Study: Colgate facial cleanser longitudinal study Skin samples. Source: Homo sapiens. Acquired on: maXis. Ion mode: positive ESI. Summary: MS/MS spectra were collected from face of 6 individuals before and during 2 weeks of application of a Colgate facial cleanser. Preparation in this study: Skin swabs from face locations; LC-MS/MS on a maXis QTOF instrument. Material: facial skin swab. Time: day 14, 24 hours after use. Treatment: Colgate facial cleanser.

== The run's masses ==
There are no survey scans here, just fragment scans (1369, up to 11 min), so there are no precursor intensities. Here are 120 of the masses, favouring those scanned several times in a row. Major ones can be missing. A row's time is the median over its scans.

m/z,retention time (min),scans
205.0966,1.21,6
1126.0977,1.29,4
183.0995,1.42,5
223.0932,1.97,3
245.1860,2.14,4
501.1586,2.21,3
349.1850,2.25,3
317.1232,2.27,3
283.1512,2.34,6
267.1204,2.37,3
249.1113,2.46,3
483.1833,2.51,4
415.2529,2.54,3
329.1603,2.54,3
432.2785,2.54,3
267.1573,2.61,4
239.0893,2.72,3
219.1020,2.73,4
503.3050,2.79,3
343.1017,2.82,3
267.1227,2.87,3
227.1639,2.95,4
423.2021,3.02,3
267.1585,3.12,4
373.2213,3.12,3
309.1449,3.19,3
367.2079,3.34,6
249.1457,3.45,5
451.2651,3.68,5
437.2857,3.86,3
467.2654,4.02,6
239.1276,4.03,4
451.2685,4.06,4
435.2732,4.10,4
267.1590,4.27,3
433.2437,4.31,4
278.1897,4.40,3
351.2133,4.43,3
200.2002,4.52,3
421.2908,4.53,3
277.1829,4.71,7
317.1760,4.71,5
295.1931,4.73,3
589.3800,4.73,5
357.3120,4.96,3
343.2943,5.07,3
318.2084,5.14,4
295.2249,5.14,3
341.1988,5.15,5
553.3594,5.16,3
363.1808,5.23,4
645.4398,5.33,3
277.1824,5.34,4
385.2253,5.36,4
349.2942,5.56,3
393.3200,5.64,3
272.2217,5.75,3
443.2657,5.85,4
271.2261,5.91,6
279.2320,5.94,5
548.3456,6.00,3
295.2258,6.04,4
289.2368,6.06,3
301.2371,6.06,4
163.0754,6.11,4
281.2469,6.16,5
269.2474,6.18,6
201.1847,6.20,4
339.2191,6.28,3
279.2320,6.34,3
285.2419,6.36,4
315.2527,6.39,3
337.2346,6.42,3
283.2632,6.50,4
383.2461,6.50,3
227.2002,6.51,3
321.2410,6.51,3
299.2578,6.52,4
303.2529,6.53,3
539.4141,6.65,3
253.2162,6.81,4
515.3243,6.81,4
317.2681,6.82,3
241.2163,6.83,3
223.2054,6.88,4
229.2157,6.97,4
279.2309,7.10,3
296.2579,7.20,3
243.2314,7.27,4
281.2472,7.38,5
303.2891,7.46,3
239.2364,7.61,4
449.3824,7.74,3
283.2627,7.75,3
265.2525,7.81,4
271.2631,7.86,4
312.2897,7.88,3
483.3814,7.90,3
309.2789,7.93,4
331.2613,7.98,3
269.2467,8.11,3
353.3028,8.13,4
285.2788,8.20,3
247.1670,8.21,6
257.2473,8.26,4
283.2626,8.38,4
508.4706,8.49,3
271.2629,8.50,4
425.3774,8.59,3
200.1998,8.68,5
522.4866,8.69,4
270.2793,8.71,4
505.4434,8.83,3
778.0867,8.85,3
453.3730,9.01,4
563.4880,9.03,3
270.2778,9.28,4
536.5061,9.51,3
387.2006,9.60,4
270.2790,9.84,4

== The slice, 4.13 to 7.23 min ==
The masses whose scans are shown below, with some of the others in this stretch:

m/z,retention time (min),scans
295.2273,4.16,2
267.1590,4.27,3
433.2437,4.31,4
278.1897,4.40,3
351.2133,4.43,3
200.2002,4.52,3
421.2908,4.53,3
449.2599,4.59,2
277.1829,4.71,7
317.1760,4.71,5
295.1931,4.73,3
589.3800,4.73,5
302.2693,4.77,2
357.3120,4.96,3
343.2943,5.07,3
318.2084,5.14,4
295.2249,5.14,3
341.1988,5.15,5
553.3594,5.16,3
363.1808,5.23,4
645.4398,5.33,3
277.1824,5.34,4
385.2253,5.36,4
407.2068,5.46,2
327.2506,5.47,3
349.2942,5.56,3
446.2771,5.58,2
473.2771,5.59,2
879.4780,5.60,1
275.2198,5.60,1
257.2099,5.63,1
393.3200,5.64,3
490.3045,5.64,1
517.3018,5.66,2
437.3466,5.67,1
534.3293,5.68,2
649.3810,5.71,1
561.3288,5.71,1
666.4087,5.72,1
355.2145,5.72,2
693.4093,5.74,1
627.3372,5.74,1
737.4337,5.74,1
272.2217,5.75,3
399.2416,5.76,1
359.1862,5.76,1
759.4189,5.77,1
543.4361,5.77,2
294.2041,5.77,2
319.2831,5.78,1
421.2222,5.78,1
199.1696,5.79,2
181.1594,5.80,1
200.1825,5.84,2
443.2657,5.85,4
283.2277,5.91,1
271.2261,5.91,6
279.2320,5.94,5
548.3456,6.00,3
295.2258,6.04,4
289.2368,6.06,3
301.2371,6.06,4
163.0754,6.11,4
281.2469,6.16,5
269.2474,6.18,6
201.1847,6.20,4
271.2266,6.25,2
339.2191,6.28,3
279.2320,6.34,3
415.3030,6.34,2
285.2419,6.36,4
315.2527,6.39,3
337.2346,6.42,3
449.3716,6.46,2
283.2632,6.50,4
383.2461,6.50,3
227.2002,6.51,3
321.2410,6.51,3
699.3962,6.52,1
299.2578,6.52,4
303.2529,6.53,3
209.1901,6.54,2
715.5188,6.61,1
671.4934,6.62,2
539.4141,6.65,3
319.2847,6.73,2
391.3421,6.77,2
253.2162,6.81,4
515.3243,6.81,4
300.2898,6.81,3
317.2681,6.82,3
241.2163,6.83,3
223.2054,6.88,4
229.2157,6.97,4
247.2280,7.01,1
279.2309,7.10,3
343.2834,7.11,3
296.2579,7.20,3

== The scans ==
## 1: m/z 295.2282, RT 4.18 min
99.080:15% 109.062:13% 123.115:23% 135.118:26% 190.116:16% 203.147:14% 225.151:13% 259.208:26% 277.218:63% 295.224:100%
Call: Tentative composition C18H31O3+.

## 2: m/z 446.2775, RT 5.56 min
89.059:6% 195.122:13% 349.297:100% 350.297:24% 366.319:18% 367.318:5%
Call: Tentatively CCCCCCCCCCCOCCOCCOCCOCCOS(=O)(=O)O or a related isomer (C19H40O8S, [M+NH4]+). Confidence 0.60.
Peaks: m/z 89.059 C4H9O2+; m/z 195.122 C8H19O5+; m/z 349.297 C19H41O5+ (loss of H3NO3S)

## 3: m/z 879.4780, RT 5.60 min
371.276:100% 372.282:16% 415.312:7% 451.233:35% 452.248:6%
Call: Comes out with scan 2, and the two masses fit one molecule, C19H40O8S, as [M+NH4]+ there and [2M+Na]+ here. That would make the ion C38H80NaO16S2+.

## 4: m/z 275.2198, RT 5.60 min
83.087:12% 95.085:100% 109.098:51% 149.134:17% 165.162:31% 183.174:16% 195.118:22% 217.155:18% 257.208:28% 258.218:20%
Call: Probably MG 12:0, C15H30O4, as [M+H]+. A better scan would help confirm this. Confidence 0.82.
Peaks: m/z 83.087 C6H11+; m/z 95.085 C7H11+; m/z 165.162 C12H21+; m/z 183.174 C12H23O+ (loss of C3H8O3)

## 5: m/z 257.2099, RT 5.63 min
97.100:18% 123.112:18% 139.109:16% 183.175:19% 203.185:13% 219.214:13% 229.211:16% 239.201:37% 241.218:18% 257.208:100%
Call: Neutral losses: H2O to 239.201. Fragments with one fitting formula: 97.100 C7H13+.

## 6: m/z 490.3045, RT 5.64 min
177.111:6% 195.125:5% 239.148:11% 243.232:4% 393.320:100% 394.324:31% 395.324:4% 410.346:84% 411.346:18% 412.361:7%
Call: Ion C21H48NO9S+, likely [M+NH4]+ of C21H44O9S; structure open.

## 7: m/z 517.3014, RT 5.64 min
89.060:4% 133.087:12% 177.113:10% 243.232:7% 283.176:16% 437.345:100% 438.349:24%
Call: Ion C23H49O10S+, likely [M+H]+ of C23H48O10S; structure open. Confidence 0.90.
Peaks: m/z 89.060 C4H9O2+; m/z 133.087 C6H13O3+; m/z 177.113 C8H17O4+; m/z 243.232 C15H31O2+; m/z 283.176 C12H27O7+; m/z 437.345 C23H49O7+ (loss of SO3)
Ranked candidates for C23H48O10S [M+H]+: CCCCCCCCCCCOCCOCCOCCOCCOCCOCCOS(=O)(=O)O (in silico) 18%; not listed 82%

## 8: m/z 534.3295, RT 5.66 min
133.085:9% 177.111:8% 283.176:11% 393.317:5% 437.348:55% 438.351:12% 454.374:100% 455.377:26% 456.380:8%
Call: Appears at about the same time as scan 7, and together they fit one molecule, C23H48O10S, as [M+H]+ there and [M+NH4]+ here. That would make the ion C23H52NO10S+.

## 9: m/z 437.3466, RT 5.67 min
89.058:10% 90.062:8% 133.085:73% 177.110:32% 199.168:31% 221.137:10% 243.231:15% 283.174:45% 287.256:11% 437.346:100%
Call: Ion C23H49O7+, likely [M+H]+ of C23H48O7; structure open. Confidence 0.89. Class: Organooxygen compounds.
Peaks: m/z 133.085 C6H13O3+; m/z 177.110 C8H17O4+; m/z 199.168 C12H23O2+; m/z 221.137 C10H21O5+; m/z 243.231 C15H31O2+; m/z 283.174 C12H27O7+; m/z 287.256 C17H35O3+; m/z 437.346 precursor
Ranked candidates for C23H48O7 [M+H]+: CCCCCCCCCCCOCCOCCOCCOCCOCCOCCO 40%; not listed 60%

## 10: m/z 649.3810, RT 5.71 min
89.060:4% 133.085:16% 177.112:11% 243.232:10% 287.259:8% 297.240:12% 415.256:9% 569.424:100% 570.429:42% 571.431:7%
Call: Ion C29H61O13S+, likely [M+H]+ of C29H60O13S; structure open. Confidence 0.85. Class: Organic sulfuric acids and derivatives.
Peaks: m/z 89.060 C4H9O2+; m/z 133.085 C6H13O3+; m/z 177.112 C8H17O4+; m/z 243.232 C15H31O2+; m/z 287.259 C17H35O3+; m/z 297.240 C18H33O3+; m/z 415.256 C18H39O10+; m/z 569.424 C29H61O10+ (loss of SO3)
Ranked candidates for C29H60O13S [M+H]+: CCCCCCCCCCCOCCOCCOCCOCCOCCOCCOCCOCCOCCOS(=O)(=O)O (in silico) 19%; not listed 81%

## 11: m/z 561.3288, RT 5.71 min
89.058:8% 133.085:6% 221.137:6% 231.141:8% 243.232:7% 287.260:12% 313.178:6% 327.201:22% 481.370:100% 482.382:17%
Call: Likely CCCCCCCCCCCOCCOCCOCCOCCOCCOCCOCCOS(=O)(=O)O or a close isomer (C25H52O11S, [M+H]+). Confidence 0.70.
Peaks: m/z 89.058 C4H9O2+; m/z 133.085 C6H13O3+; m/z 231.141 C12H23O2S+; m/z 243.232 C15H31O2+; m/z 327.201 C14H31O8+; m/z 481.370 C25H53O8+ (loss of SO3)

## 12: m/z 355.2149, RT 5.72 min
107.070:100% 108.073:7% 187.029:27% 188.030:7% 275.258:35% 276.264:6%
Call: Tentative composition C16H35O6S+. Another ion of the same compound would help confirm this. Confidence 0.72.
Peaks: m/z 107.070 C4H11O3+; m/z 275.258 C16H35O3+ (loss of SO3)

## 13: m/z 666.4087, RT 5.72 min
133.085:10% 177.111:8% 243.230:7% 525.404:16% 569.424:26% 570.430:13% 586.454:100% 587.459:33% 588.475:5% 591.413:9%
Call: Appears at about the same time as scan 10, and together they fit one molecule, C29H60O13S, as [M+H]+ there and [M+NH4]+ here. The ion is then C29H64NO13S+.

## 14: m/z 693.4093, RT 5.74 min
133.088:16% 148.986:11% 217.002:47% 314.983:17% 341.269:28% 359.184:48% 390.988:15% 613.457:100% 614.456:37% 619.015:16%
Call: Neutral losses: SO3 to 613.457.

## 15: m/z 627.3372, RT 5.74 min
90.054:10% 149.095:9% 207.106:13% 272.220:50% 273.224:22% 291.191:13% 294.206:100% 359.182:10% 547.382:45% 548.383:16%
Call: Ion C27H56NaO12S+, likely [M+Na]+ of C27H56O12S; structure open. Another ion of the same compound would help confirm this. Confidence 0.88.
Peaks: m/z 149.095 C10H13O+; m/z 547.382 C27H56NaO9+ (loss of SO3)

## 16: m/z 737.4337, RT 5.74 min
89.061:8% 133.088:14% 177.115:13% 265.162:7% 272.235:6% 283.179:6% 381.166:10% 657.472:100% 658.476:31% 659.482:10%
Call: Ion C33H69O15S+, likely [M+H]+ of C33H68O15S; structure open. Confidence 0.83.
Peaks: m/z 657.472 C33H69O12+ (loss of SO3)
Ranked candidates for C33H68O15S [M+H]+: CCCCCCCCCCCOCCOCCOCCOCCOCCOCCOCCOCCOCCOCCOCCOS(=O)(=O)O (in silico) 18%; not listed 82%

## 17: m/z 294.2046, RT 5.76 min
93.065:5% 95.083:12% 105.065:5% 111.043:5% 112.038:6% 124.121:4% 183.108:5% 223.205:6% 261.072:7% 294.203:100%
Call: Unknown.

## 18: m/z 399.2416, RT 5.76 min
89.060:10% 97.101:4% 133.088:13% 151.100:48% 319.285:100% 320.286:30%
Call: Ion C18H39O7S+, likely [M+H]+ of C18H38O7S; structure open. A better scan would help confirm this. Confidence 0.88.
Peaks: m/z 89.060 C4H9O2+; m/z 97.101 C7H13+; m/z 319.285 C18H39O4+ (loss of SO3)
Ranked candidates for C18H38O7S [M+H]+: 2-[2-(2-dodecoxyethoxy)ethoxy]ethyl hydrogen sulfate, CCCCCCCCCCCCOCCOCCOCCOS(=O)(=O)O 40%; not listed 60%

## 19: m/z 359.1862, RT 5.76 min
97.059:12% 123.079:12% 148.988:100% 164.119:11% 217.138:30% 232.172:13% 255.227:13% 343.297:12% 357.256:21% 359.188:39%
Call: Ion C16H32NaO5S+, likely [M+Na]+ of C16H32O5S; structure open. A better scan would help confirm this. Confidence 0.91.
Peaks: m/z 148.988 C2H6NaO4S+; m/z 359.188 precursor
Ranked candidates for C16H32O5S [M+Na]+: 2-tetradecanoyloxyethanesulfonic acid, CCCCCCCCCCCCCC(=O)OCCS(=O)(=O)O 12%; not listed 88%

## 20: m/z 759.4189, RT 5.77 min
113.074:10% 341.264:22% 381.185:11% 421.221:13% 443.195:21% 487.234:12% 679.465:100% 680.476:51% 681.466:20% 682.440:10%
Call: Appears at about the same time as scan 16, and the two masses fit one molecule, C33H68O15S, as [M+H]+ there and [M+Na]+ here. The ion is then C33H68NaO15S+.

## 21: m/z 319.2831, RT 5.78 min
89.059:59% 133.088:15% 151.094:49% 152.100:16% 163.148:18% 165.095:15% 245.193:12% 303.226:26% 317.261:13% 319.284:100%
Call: Tentatively Triethylene Glycol Monododecyl Ether, CCCCCCCCCCCCOCCOCCOCCO or a related isomer (C18H38O4, [M+H]+).

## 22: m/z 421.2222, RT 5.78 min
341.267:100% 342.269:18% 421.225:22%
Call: Appears at about the same time as scan 18, and together they fit one molecule, C18H38O7S, as [M+H]+ there and [M+Na]+ here. Tentatively 2-[2-(2-dodecoxyethoxy)ethoxy]ethyl hydrogen sulfate, CCCCCCCCCCCCOCCOCCOCCOS(=O)(=O)O or a related isomer (C18H38O7S, [M+Na]+). Confidence 0.52.
Peaks: m/z 341.267 C18H38NaO4+ (loss of SO3); m/z 421.225 precursor

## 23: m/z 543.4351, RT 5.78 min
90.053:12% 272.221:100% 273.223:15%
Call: Tentative composition C30H59N2O6+. Confidence 0.60. Class: Fatty Acyls.
Peaks: m/z 272.221 C15H30NO3+

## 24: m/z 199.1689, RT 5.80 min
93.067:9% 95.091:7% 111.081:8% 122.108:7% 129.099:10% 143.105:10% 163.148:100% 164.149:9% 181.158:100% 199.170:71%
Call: Ion C12H23O2+, likely [M+H]+ of C12H22O2; structure open. Confidence 0.84. Class: Lactones. A better scan would help confirm this.
Peaks: m/z 111.081 C7H11O+ (loss of C5H12O); m/z 163.148 C12H19+ (loss of 2 H2O); m/z 181.158 C12H21O+ (loss of H2O); m/z 199.170 precursor
Ranked candidates for C12H22O2 [M+H]+: 5-Dodecanolide, CCCCCCCC1CCCC(=O)O1 20%; gamma-Dodecalactone, CCCCCCCCC1CCC(=O)O1 12%; 8-pentyloxocan-2-one, CCCCCC1CCCCCC(=O)O1 5%; 9-butyloxonan-2-one, CCCCC1CCCCCCC(=O)O1 3%; not listed 60%

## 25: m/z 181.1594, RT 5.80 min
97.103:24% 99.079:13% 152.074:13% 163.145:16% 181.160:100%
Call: Comes out with scan 24, and the two masses fit one molecule, C12H22O2, as [M+H]+ there and [M+H-H2O]+ here. The ion is then C12H21O+.

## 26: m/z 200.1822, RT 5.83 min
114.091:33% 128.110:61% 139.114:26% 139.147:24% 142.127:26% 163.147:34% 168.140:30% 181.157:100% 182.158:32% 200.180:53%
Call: Unassigned.

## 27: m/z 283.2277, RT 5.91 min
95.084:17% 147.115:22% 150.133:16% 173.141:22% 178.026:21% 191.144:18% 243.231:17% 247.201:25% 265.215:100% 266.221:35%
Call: Tentative composition C17H31O3+.

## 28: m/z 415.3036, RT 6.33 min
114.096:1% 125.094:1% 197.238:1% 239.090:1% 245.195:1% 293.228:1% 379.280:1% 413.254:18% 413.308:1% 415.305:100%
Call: Tentative composition C21H44NaO6+. Another ion of the same compound would help confirm this.

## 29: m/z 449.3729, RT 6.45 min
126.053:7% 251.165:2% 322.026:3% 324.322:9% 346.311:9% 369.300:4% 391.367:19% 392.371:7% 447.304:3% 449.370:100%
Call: Tentative composition C25H50N2NaO3+. Another ion of the same compound would help confirm this. Confidence 0.88.
Peaks: m/z 346.311 C23H40NO+; m/z 449.370 precursor

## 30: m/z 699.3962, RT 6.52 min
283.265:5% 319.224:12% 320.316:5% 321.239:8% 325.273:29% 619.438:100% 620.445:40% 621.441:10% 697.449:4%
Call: Ion C31H64NaO13S+, likely [M+Na]+ of C31H64O13S; structure open. A better scan would help confirm this. Confidence 0.87.
Peaks: m/z 283.265 C18H35O2+; m/z 619.438 C31H64NaO10+ (loss of SO3)
Ranked candidates for C31H64O13S [M+Na]+: CCCCCCCCCCCCCOCCOCCOCCOCCOCCOCCOCCOCCOCCOS(=O)(=O)O 39%; not listed 61%

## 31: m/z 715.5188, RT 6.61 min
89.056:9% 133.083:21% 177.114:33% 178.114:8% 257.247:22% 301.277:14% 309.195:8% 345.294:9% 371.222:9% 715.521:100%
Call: Tentative composition C36H75O13+. A better scan would help confirm this.

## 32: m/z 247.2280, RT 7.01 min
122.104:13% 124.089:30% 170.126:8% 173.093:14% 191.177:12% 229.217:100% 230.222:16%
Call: Tentative composition C14H31O3+. Confidence 0.73.
Peaks: m/z 229.217 C14H29O2+ (loss of H2O)

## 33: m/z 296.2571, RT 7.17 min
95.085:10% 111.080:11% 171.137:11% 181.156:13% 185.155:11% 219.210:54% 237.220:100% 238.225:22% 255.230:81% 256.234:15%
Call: Tentative composition C18H34NO2+. A better scan would help confirm this. Confidence 0.80.
Peaks: m/z 95.085 C7H11+; m/z 111.080 C7H11O+; m/z 171.137 C10H19O2+; m/z 185.155 C11H21O2+; m/z 219.210 C16H27+ (loss of C2H7NO2); m/z 237.220 C16H29O+ (loss of C2H5NO); m/z 255.230 C16H31O2+ (loss of C2H3N)

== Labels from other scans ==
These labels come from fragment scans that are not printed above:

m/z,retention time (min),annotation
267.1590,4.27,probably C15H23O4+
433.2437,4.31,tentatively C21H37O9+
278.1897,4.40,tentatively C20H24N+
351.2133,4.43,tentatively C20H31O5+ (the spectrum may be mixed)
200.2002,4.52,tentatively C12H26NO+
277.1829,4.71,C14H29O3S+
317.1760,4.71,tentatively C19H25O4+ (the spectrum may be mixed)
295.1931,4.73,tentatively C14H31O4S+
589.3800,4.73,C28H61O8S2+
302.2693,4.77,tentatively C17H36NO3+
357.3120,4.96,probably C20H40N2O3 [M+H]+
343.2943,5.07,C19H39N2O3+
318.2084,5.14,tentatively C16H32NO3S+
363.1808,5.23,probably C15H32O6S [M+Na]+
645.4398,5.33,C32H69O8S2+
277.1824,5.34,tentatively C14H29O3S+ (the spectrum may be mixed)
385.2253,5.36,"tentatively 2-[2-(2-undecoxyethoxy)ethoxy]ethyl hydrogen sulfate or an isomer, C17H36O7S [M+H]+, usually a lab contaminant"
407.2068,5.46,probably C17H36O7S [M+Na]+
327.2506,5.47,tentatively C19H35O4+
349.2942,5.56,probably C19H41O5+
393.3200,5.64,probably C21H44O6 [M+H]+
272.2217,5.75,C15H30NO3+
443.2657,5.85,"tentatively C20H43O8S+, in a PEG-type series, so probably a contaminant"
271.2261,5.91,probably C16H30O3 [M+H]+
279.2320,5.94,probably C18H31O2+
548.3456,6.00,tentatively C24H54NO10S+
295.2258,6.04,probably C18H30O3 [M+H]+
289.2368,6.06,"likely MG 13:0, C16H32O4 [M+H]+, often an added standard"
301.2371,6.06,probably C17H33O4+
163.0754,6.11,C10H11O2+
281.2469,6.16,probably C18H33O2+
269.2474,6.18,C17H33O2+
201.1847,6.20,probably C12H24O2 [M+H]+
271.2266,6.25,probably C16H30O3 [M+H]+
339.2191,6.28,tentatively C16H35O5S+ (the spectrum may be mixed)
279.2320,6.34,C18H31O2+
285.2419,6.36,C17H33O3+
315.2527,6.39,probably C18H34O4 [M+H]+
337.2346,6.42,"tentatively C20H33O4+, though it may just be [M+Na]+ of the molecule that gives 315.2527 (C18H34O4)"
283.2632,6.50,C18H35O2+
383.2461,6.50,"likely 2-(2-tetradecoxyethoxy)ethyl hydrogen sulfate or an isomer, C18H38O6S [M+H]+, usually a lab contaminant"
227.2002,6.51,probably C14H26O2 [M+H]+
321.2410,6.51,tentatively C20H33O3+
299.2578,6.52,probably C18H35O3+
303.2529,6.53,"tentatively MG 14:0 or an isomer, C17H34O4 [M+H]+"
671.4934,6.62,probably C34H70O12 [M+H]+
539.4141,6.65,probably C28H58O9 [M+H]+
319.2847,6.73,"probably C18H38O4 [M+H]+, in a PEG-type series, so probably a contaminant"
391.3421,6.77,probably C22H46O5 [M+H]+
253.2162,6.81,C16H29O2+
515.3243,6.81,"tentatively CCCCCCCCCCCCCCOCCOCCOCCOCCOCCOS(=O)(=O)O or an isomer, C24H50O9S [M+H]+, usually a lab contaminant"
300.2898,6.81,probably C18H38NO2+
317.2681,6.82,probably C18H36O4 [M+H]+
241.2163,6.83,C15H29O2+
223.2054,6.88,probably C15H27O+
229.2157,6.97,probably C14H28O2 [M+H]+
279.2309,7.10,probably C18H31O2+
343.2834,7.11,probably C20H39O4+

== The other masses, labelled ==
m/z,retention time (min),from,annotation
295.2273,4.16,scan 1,tentatively C18H31O3+
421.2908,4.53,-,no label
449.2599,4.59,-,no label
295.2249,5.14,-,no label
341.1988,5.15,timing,probably [M+H]+ of the molecule that gives 363.1808 (C15H32O6S)
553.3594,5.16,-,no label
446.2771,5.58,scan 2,"tentatively CCCCCCCCCCCOCCOCCOCCOCCOS(=O)(=O)O or an isomer, C19H40O8S [M+NH4]+, usually a lab contaminant"
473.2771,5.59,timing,probably [M+H]+ of the molecule that gives 490.3045 (C21H44O9S)
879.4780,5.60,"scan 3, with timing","probably [2M+Na]+ of the molecule that gives 446.2771 (tentatively CCCCCCCCCCCOCCOCCOCCOCCOS(=O)(=O)O or an isomer), usually a lab contaminant"
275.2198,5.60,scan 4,"likely MG 12:0, C15H30O4 [M+H]+"
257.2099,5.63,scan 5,no label
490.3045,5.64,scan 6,probably C21H44O9S [M+NH4]+
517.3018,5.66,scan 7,"probably C23H48O10S [M+H]+, in a PEG-type series, so probably a contaminant"
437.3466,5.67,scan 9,probably C23H48O7 [M+H]+
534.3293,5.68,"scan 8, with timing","probably [M+NH4]+ of the molecule that gives 517.3018 (C23H48O10S), in a PEG-type series, so probably a contaminant"
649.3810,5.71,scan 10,"probably C29H60O13S [M+H]+, in a PEG-type series, so probably a contaminant"
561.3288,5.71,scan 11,"likely CCCCCCCCCCCOCCOCCOCCOCCOCCOCCOCCOS(=O)(=O)O or an isomer, C25H52O11S [M+H]+, usually a lab contaminant"
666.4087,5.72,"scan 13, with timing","probably [M+NH4]+ of the molecule that gives 649.3810 (C29H60O13S), in a PEG-type series, so probably a contaminant"
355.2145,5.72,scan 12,"tentatively C16H35O6S+, in a PEG-type series, so probably a contaminant"
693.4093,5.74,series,"probably an ethoxylated polymer, one of a series 44.026 Da apart in neutral mass"
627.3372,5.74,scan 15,probably C27H56O12S [M+Na]+
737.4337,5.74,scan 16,"probably C33H68O15S [M+H]+, in a PEG-type series, so probably a contaminant"
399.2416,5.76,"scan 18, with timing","probably [M+H]+ of the molecule that gives 421.2222 (C18H38O7S), usually a lab contaminant"
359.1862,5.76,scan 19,probably C16H32O5S [M+Na]+
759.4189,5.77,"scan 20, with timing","probably [M+Na]+ of the molecule that gives 737.4337 (C33H68O15S), in a PEG-type series, so probably a contaminant"
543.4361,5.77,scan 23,tentatively C30H59N2O6+
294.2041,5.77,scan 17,no label
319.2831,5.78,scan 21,"tentatively Triethylene Glycol Monododecyl Ether or an isomer, C18H38O4 [M+H]+, usually a lab contaminant"
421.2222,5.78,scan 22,"tentatively 2-[2-(2-dodecoxyethoxy)ethoxy]ethyl hydrogen sulfate or an isomer, C18H38O7S [M+Na]+, usually a lab contaminant"
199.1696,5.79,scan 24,probably C12H22O2 [M+H]+
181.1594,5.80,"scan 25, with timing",probably [M+H-H2O]+ of the molecule that gives 199.1696 (C12H22O2)
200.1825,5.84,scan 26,no label
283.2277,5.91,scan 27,tentatively C17H31O3+
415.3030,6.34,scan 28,tentatively C21H44NaO6+
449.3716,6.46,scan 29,tentatively C25H50N2NaO3+
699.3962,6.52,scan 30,probably C31H64O13S [M+Na]+
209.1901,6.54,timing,probably [M+H-H2O]+ of the molecule that gives 227.2002 (C14H26O2)
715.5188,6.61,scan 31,tentatively C36H75O13+
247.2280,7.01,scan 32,tentatively C14H31O3+
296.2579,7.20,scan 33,tentatively C18H34NO2+

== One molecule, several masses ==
- At 5.23 min, 2 masses probably come from one molecule, C15H32O6S: 363.1808 [M+Na]+ and 341.1988 [M+H]+.
- At 5.58 min, 2 masses probably come from one molecule, tentatively CCCCCCCCCCCOCCOCCOCCOCCOS(=O)(=O)O or an isomer (C19H40O8S), usually a lab contaminant: 446.2771 [M+NH4]+ and 879.4780 [2M+Na]+.
- At 5.64 min, 2 masses probably come from one molecule, C21H44O9S: 490.3045 [M+NH4]+ and 473.2771 [M+H]+.
- At 5.66 min, 2 masses probably come from one molecule, C23H48O10S, in a PEG-type series, so probably a contaminant: 517.3018 [M+H]+ and 534.3293 [M+NH4]+.
- At 5.71 min, 2 masses probably come from one molecule, C29H60O13S, in a PEG-type series, so probably a contaminant: 649.3810 [M+H]+ and 666.4087 [M+NH4]+.
- At 5.74 min, 2 masses probably come from one molecule, C33H68O15S, in a PEG-type series, so probably a contaminant: 737.4337 [M+H]+ and 759.4189 [M+Na]+.
- At 5.78 min, 2 masses probably come from one molecule, tentatively 2-[2-(2-dodecoxyethoxy)ethoxy]ethyl hydrogen sulfate or an isomer (C18H38O7S), usually a lab contaminant: 421.2222 [M+Na]+ and 399.2416 [M+H]+.
- At 5.79 min, 2 masses probably come from one molecule, C12H22O2: 199.1696 [M+H]+ and 181.1594 [M+H-H2O]+.
- At 6.51 min, 2 masses probably come from one molecule, C14H26O2: 227.2002 [M+H]+ and 209.1901 [M+H-H2O]+.